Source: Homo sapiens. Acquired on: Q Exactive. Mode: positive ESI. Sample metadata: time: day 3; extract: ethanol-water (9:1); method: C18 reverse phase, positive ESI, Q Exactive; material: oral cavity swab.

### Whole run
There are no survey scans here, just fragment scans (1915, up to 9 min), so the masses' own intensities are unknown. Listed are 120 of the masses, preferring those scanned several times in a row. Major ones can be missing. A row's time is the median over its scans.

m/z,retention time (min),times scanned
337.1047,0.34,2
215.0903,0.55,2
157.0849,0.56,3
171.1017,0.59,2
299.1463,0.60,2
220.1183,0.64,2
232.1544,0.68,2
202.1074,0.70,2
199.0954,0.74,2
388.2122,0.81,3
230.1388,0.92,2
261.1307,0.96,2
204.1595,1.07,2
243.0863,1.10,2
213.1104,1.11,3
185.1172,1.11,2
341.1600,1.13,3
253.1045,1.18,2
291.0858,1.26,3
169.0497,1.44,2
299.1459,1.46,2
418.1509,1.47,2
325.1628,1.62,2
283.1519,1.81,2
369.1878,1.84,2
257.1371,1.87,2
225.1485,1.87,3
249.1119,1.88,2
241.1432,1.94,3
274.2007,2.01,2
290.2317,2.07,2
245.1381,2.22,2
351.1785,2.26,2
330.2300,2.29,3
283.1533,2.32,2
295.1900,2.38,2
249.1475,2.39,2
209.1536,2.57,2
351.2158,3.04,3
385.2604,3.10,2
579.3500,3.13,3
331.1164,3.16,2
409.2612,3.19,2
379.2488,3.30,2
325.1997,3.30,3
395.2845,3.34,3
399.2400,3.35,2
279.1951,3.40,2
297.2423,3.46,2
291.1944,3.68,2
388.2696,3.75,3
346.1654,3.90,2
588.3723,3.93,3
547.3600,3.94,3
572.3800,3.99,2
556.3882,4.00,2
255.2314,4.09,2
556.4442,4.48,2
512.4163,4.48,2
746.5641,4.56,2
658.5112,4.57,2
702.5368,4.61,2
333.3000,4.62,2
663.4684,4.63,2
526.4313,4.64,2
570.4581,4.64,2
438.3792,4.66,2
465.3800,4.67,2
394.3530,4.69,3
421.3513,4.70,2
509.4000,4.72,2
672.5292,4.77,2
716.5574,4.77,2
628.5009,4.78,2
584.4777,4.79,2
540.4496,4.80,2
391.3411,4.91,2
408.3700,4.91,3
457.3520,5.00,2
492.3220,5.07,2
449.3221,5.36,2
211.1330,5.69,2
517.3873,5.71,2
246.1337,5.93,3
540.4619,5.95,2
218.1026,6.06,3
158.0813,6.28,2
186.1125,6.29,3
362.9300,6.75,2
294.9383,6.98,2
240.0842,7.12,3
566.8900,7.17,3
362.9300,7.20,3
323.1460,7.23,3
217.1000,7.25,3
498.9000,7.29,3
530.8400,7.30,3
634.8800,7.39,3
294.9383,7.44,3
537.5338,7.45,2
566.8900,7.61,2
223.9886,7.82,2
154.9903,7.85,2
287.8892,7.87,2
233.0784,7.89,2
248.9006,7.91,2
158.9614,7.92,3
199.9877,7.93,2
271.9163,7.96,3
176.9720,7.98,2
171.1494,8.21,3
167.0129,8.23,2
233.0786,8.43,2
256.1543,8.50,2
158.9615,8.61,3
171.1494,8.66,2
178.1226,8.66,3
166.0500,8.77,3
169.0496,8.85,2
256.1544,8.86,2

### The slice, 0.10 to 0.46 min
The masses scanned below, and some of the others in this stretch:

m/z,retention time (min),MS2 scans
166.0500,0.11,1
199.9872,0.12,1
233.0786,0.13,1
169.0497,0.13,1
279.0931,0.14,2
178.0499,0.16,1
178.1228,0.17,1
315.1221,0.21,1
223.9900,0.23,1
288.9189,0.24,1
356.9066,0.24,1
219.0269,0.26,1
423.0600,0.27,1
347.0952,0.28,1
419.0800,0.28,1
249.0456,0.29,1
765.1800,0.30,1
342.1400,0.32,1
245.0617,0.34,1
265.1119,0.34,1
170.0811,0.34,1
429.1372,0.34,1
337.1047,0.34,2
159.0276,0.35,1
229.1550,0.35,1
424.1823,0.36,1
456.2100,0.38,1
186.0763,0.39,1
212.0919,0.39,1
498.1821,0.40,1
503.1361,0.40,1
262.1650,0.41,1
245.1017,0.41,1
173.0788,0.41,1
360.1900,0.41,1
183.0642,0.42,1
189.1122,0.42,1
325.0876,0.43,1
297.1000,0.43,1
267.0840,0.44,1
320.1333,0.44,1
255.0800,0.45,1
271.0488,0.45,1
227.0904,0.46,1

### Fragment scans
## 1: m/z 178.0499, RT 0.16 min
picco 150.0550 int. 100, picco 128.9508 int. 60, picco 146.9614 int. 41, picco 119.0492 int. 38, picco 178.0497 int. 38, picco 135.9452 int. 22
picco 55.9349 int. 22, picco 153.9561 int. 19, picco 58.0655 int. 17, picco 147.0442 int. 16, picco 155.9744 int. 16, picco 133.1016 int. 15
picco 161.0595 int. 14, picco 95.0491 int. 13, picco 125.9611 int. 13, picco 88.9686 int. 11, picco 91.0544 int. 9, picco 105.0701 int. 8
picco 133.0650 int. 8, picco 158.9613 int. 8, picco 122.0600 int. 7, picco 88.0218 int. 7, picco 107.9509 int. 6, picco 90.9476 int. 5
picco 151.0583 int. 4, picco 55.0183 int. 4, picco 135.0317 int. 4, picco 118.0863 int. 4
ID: Tentative composition C9H8NO3+.

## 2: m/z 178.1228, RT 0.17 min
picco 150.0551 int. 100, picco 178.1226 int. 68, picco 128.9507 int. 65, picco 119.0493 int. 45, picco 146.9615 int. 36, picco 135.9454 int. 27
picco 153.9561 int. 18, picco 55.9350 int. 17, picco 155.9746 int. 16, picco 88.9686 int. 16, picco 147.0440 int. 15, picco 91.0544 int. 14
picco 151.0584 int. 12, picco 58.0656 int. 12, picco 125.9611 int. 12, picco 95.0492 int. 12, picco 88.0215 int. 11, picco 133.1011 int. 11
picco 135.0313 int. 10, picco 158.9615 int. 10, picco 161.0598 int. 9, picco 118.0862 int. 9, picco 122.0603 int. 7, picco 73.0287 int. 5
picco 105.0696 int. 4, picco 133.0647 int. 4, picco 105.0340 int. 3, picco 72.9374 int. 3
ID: Likely formula C11H15NO ([M+H]+, ion C11H16NO+). Some main peaks are unassigned, so the spectrum may be mixed.

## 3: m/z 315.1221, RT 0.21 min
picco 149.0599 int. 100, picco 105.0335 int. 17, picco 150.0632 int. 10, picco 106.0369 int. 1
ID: [M+H]+ of C18H18O5, probably Diethylene glycol dibenzoate, O=C(OCCOCCOC(=O)c1ccccc1)c1ccccc1.
Possible structures for C18H18O5 [M+H]+ (probability):
Diethylene glycol dibenzoate, O=C(OCCOCCOC(=O)c1ccccc1)c1ccccc1 (0.84)
something else (0.16)

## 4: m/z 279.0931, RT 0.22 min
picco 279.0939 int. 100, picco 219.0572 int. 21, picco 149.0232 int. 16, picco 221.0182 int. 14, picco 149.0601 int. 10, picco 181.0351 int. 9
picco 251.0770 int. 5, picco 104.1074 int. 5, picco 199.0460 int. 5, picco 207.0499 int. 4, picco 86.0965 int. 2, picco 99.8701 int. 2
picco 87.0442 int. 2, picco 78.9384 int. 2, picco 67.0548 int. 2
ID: Small ions: 86.0965 C5H12N+, 67.0548 C5H7+.

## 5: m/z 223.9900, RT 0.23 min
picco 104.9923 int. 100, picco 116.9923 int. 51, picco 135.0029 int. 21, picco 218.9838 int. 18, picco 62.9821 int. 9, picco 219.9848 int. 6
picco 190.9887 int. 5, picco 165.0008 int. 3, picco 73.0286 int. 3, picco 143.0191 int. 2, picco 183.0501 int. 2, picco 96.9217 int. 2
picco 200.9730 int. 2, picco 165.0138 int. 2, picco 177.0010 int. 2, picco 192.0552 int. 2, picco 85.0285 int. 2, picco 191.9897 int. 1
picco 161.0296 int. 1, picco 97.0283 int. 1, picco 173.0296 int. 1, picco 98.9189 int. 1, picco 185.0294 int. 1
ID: Reads as inorganic or metal-containing ion. A better scan would help confirm this.

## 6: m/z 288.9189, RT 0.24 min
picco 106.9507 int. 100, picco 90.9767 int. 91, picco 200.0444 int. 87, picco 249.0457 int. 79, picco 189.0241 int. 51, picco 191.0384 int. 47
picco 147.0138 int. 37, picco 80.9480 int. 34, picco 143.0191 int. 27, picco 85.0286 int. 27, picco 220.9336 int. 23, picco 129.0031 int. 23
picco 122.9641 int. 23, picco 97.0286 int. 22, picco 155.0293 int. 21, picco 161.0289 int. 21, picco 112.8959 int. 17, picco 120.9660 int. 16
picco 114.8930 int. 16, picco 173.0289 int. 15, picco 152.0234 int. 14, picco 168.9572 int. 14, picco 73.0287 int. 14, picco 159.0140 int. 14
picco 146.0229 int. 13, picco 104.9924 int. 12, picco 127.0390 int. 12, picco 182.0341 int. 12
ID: Reads as inorganic or metal-containing ion. A better scan would help confirm this.

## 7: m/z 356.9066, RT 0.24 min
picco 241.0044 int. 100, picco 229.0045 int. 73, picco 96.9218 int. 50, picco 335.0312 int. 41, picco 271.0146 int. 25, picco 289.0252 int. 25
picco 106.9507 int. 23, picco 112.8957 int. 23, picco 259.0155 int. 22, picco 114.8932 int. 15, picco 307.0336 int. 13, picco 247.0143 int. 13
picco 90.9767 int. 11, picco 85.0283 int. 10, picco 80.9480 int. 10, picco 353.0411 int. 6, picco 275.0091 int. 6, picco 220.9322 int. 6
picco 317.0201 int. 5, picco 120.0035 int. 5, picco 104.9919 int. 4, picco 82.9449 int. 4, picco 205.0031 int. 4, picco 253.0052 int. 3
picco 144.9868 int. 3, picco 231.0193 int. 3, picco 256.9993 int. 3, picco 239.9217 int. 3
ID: Reads as inorganic or metal-containing ion. A better scan would help confirm this.

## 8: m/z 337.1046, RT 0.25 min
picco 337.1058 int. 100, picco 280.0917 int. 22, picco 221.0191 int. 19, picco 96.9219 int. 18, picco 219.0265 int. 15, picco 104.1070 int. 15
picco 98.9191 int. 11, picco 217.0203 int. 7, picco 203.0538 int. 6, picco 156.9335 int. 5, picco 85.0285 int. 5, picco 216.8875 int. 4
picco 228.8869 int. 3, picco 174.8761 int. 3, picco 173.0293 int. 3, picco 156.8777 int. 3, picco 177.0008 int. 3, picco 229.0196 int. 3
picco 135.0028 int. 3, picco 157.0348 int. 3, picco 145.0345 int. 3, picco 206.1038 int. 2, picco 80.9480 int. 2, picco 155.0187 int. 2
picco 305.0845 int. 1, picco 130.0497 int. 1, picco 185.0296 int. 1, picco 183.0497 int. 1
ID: Tentative composition C18H18NaO5+.

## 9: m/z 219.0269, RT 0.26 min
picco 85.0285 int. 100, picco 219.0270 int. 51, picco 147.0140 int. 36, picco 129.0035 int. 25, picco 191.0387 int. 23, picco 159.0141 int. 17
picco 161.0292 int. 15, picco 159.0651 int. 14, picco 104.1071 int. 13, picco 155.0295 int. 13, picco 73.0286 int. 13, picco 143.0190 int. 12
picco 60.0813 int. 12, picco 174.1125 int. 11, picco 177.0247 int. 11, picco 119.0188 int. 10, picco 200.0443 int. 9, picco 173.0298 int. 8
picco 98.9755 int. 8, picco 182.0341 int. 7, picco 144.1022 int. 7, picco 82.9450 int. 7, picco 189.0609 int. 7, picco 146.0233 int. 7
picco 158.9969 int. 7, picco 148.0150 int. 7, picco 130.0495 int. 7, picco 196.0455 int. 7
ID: Tentative composition C6H12KO6+.

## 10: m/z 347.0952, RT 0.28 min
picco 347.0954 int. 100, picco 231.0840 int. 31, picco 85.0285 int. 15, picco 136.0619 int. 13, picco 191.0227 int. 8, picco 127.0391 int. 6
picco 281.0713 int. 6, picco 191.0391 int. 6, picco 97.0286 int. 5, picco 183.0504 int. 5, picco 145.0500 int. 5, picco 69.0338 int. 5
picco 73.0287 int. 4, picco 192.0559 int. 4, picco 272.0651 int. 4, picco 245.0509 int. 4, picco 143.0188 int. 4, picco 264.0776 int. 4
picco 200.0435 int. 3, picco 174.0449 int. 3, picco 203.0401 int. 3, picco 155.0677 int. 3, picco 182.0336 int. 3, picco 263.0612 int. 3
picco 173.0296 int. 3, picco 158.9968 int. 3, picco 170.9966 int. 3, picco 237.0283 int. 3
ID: Tentative composition C12H20NaO10+. A better scan would help confirm this.

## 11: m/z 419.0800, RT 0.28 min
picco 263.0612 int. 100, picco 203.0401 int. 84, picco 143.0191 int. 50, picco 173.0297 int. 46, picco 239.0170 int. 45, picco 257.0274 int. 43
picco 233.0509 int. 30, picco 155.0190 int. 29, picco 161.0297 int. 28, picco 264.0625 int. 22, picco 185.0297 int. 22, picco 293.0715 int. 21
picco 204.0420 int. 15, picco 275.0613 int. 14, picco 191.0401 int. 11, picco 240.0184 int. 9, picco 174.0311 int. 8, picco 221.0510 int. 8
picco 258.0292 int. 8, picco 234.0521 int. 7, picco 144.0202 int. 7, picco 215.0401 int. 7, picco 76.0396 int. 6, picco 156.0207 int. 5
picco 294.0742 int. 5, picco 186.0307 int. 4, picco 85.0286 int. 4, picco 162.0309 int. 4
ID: Precursor loses C6H10O5 to 257.0274, C6H12O6 to 239.0170. Small ions: 76.0396 C2H6NO2+.

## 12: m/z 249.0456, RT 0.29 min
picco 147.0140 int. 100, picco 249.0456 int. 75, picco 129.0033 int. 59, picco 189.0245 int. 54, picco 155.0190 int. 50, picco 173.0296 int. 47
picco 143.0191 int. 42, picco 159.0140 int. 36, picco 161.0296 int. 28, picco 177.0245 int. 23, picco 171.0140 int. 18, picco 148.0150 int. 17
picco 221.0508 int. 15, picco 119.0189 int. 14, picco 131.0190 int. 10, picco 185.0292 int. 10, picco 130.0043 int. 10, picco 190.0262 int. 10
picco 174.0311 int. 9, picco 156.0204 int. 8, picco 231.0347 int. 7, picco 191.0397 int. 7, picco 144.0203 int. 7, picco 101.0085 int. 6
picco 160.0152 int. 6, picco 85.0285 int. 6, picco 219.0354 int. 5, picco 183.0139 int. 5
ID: Precursor loses CO to 221.0508, C2H4O2 to 189.0245, CH2O2 + H2O to 185.0292.

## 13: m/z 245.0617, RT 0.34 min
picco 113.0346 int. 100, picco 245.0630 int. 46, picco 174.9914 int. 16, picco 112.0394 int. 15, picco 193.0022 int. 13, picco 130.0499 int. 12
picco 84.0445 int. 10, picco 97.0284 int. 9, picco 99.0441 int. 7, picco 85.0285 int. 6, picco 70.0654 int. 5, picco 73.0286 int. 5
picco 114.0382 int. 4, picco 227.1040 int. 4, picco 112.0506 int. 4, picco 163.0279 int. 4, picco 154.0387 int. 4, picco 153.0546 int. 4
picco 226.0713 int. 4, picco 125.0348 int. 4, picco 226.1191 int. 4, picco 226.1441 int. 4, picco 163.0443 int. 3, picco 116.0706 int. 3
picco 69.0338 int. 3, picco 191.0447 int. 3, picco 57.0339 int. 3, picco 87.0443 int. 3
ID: Tentative composition C8H14NaO7+. A better scan would help confirm this. Some main peaks are unassigned, so the spectrum may be mixed.

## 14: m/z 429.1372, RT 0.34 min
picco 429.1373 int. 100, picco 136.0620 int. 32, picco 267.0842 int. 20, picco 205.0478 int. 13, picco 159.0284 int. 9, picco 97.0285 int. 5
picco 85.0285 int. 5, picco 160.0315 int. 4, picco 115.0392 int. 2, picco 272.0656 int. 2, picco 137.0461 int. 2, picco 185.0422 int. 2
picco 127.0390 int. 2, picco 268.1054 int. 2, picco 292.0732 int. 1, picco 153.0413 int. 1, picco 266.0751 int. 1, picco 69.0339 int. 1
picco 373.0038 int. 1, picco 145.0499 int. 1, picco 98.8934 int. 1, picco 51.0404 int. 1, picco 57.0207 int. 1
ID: Ion formula C17H26NaO11+; adduct and structure open.

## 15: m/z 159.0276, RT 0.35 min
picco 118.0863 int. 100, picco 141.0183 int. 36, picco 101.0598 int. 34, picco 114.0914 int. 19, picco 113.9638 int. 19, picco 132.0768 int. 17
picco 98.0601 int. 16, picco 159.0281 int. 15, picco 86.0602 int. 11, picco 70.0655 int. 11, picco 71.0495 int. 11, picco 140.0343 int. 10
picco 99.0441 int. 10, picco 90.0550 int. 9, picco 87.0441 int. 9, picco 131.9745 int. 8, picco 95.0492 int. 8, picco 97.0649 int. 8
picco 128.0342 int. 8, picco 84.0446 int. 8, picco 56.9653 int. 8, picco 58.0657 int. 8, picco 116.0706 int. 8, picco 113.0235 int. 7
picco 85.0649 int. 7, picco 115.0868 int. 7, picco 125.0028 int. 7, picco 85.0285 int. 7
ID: Precursor loses H2O to 141.0183. Small ions: 113.0235 C5H5O3+, 99.0441 C5H7O2+, 87.0441 C4H7O2+, 85.0285 C4H5O2+, 71.0495 C4H7O+.

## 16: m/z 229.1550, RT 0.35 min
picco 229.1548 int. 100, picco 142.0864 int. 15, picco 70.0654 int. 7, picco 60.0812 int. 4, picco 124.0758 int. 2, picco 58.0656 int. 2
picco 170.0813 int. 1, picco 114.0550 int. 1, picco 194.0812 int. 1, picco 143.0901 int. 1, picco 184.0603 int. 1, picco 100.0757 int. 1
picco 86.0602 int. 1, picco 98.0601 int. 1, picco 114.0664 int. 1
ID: [M]+ of C11H21N2O3, probably Tmap, CC(C(=O)N1CCCC1C(=O)[O-])[N+](C)(C)C. Class: Carboxylic acids and derivatives.
Possible structures for C11H20N2O3 [M]+ (probability):
Tmap, CC(C(=O)N1CCCC1C(=O)[O-])[N+](C)(C)C (0.70)
something else (0.30)

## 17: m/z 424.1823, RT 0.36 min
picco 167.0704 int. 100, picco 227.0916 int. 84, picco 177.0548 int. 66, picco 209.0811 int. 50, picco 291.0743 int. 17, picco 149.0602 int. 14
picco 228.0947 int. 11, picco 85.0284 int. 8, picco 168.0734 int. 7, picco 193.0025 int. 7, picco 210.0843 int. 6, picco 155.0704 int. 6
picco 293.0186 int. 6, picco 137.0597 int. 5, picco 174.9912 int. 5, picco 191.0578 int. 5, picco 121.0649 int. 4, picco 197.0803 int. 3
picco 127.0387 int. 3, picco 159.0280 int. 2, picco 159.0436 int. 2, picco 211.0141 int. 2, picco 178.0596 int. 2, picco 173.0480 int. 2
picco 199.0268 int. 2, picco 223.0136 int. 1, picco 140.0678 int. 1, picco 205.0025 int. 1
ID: Likely formula C17H26O11 ([M+NH4]+, ion C17H30NO11+).
Possible structures for C17H26O11 [M+NH4]+ (probability):
COc1cc(C(O)C(O)CO)cc(OC)c1OC1OC(CO)C(O)C(O)C1O (0.15)
COc1cc(C(O)C(CO)OC2OC(CO)C(O)C(O)C2O)cc(OC)c1O (0.13)
COc1cc(C(OC2OC(CO)C(O)C(O)C2O)C(O)CO)cc(OC)c1O (0.12)
COc1cc(C(O)C(O)COC2OC(CO)C(O)C(O)C2O)cc(OC)c1O (0.03)
something else (0.57)

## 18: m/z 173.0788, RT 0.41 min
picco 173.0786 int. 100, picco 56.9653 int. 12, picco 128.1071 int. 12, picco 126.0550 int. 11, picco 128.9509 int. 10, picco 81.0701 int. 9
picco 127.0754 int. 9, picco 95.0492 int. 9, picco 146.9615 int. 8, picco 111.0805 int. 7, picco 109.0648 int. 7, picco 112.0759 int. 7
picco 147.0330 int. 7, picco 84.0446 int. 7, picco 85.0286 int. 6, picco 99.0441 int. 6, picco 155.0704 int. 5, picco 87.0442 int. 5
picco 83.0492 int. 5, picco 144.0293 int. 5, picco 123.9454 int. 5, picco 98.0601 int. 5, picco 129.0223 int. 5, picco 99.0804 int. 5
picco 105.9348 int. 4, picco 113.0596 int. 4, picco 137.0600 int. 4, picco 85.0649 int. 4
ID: Tentative composition C6H14NaO4+. A better scan would help confirm this.

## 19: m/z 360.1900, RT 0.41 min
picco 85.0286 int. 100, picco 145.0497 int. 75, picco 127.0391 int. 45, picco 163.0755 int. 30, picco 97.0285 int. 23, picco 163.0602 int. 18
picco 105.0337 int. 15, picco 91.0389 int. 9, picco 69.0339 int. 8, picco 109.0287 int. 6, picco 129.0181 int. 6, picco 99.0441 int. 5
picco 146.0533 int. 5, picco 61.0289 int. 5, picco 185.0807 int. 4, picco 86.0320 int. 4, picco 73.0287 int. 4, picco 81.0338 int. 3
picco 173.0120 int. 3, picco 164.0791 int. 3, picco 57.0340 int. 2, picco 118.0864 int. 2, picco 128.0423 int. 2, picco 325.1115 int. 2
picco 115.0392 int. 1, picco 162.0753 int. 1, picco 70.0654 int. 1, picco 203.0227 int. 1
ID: Small ions: 127.0391 C6H7O3+, 97.0285 C5H5O2+, 91.0389 C3H7O3+, 85.0286 C4H5O2+, 69.0339 C4H5O+.

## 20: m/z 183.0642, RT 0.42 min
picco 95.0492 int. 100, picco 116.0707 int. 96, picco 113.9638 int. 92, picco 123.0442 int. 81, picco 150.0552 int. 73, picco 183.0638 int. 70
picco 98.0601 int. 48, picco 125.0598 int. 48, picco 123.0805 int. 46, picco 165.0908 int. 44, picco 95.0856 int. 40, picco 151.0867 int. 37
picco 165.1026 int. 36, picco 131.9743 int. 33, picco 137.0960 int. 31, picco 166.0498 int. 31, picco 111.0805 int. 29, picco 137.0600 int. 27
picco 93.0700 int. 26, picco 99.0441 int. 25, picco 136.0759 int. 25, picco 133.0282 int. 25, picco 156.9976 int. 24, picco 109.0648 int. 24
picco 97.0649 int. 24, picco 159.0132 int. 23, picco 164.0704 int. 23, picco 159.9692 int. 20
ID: Precursor loses CH2O2 to 137.0600, C2H4O2 to 123.0442, C2H2O3 to 109.0648, C3H2O3 to 97.0649. Small ions: 123.0442 C7H7O2+, 97.0649 C6H9O+, 95.0856 C7H11+, 95.0492 C6H7O+, 93.0700 C7H9+.

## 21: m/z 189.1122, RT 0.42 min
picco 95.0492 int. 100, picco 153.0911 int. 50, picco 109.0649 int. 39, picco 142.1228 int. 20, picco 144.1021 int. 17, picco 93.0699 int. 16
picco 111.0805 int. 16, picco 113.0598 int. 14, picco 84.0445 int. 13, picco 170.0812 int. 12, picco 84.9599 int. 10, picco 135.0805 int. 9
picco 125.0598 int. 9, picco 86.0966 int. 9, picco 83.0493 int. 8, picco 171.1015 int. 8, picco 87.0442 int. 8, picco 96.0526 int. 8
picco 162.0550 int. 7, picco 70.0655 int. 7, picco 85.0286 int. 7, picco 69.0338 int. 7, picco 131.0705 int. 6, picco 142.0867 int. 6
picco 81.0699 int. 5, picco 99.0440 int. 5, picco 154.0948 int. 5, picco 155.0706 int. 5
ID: Likely formula C9H16O4 ([M+H]+, ion C9H17O4+).

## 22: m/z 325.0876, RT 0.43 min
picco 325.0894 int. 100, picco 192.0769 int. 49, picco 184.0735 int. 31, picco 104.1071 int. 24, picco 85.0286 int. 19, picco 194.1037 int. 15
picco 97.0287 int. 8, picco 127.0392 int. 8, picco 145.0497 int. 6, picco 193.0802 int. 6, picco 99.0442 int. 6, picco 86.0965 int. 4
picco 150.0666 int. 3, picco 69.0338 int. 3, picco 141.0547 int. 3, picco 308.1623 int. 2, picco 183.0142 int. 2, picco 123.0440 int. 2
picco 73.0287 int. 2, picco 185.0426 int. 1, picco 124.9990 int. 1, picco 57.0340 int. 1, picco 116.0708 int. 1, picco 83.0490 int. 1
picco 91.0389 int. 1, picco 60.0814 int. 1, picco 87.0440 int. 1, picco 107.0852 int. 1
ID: Small ions: 127.0392 C6H7O3+, 104.1071 C5H14NO+, 99.0442 C5H7O2+, 97.0287 C5H5O2+, 85.0286 C4H5O2+. Often a marker: 104.1071 (choline), 85.0286 (the acylcarnitine marker); isomers are possible.

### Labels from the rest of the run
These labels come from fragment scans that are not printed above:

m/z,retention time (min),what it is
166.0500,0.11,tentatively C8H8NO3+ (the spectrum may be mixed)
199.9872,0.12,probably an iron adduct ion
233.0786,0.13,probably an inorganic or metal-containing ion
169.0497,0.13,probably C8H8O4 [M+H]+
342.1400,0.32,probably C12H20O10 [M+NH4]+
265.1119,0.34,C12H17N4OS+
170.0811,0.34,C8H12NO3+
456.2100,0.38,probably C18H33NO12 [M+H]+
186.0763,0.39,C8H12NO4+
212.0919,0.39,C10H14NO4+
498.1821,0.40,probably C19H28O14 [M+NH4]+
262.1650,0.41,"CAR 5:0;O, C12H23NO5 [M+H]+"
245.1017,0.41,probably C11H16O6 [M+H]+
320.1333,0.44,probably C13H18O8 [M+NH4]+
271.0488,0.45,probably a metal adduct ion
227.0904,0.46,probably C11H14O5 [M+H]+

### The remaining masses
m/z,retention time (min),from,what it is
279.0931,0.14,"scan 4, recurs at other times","no label (perhaps background, or a peak's tail)"
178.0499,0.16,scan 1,tentatively C9H8NO3+
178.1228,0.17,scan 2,probably C11H15NO [M+H]+ (the spectrum may be mixed)
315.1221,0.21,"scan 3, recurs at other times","likely Diethylene glycol dibenzoate, C18H18O5 [M+H]+, usually a lab contaminant (perhaps background, or a peak's tail)"
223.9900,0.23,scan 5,probably an inorganic or metal-containing ion
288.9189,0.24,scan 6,probably an inorganic or metal-containing ion
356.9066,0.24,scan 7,probably an inorganic or metal-containing ion
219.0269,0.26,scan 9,tentatively C6H12KO6+
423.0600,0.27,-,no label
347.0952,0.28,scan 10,tentatively C12H20NaO10+
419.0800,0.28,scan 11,no label
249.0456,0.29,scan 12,no label
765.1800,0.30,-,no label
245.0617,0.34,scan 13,tentatively C8H14NaO7+ (the spectrum may be mixed)
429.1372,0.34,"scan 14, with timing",probably [M+Na]+ of the molecule that gives 424.1823 (C17H26O11)
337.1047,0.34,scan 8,tentatively C18H18NaO5+
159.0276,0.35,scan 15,no label
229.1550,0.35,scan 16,"likely Tmap, C11H21N2O3 [M]+"
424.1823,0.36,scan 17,probably C17H26O11 [M+NH4]+
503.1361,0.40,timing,probably [M+Na]+ of the molecule that gives 498.1821 (C19H28O14)
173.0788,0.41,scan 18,tentatively C6H14NaO4+
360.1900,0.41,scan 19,no label
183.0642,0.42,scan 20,no label
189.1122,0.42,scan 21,probably C9H16O4 [M+H]+
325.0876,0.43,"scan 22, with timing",probably [M+Na]+ of the molecule that gives 320.1333 (C13H18O8)
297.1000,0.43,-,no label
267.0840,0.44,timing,probably [M+Na]+ of the molecule that gives 245.1017 (C11H16O6)
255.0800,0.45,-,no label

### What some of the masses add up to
- At 0.36 min, 2 masses probably come from one molecule, C17H26O11: 424.1823 [M+NH4]+ and 429.1372 [M+Na]+.
- At 0.40 min, 2 masses probably come from one molecule, C19H28O14: 498.1821 [M+NH4]+ and 503.1361 [M+Na]+.
- At 0.41 min, 2 masses probably come from one molecule, C11H16O6: 245.1017 [M+H]+ and 267.0840 [M+Na]+.
- At 0.44 min, 2 masses probably come from one molecule, C13H18O8: 320.1333 [M+NH4]+ and 325.0876 [M+Na]+.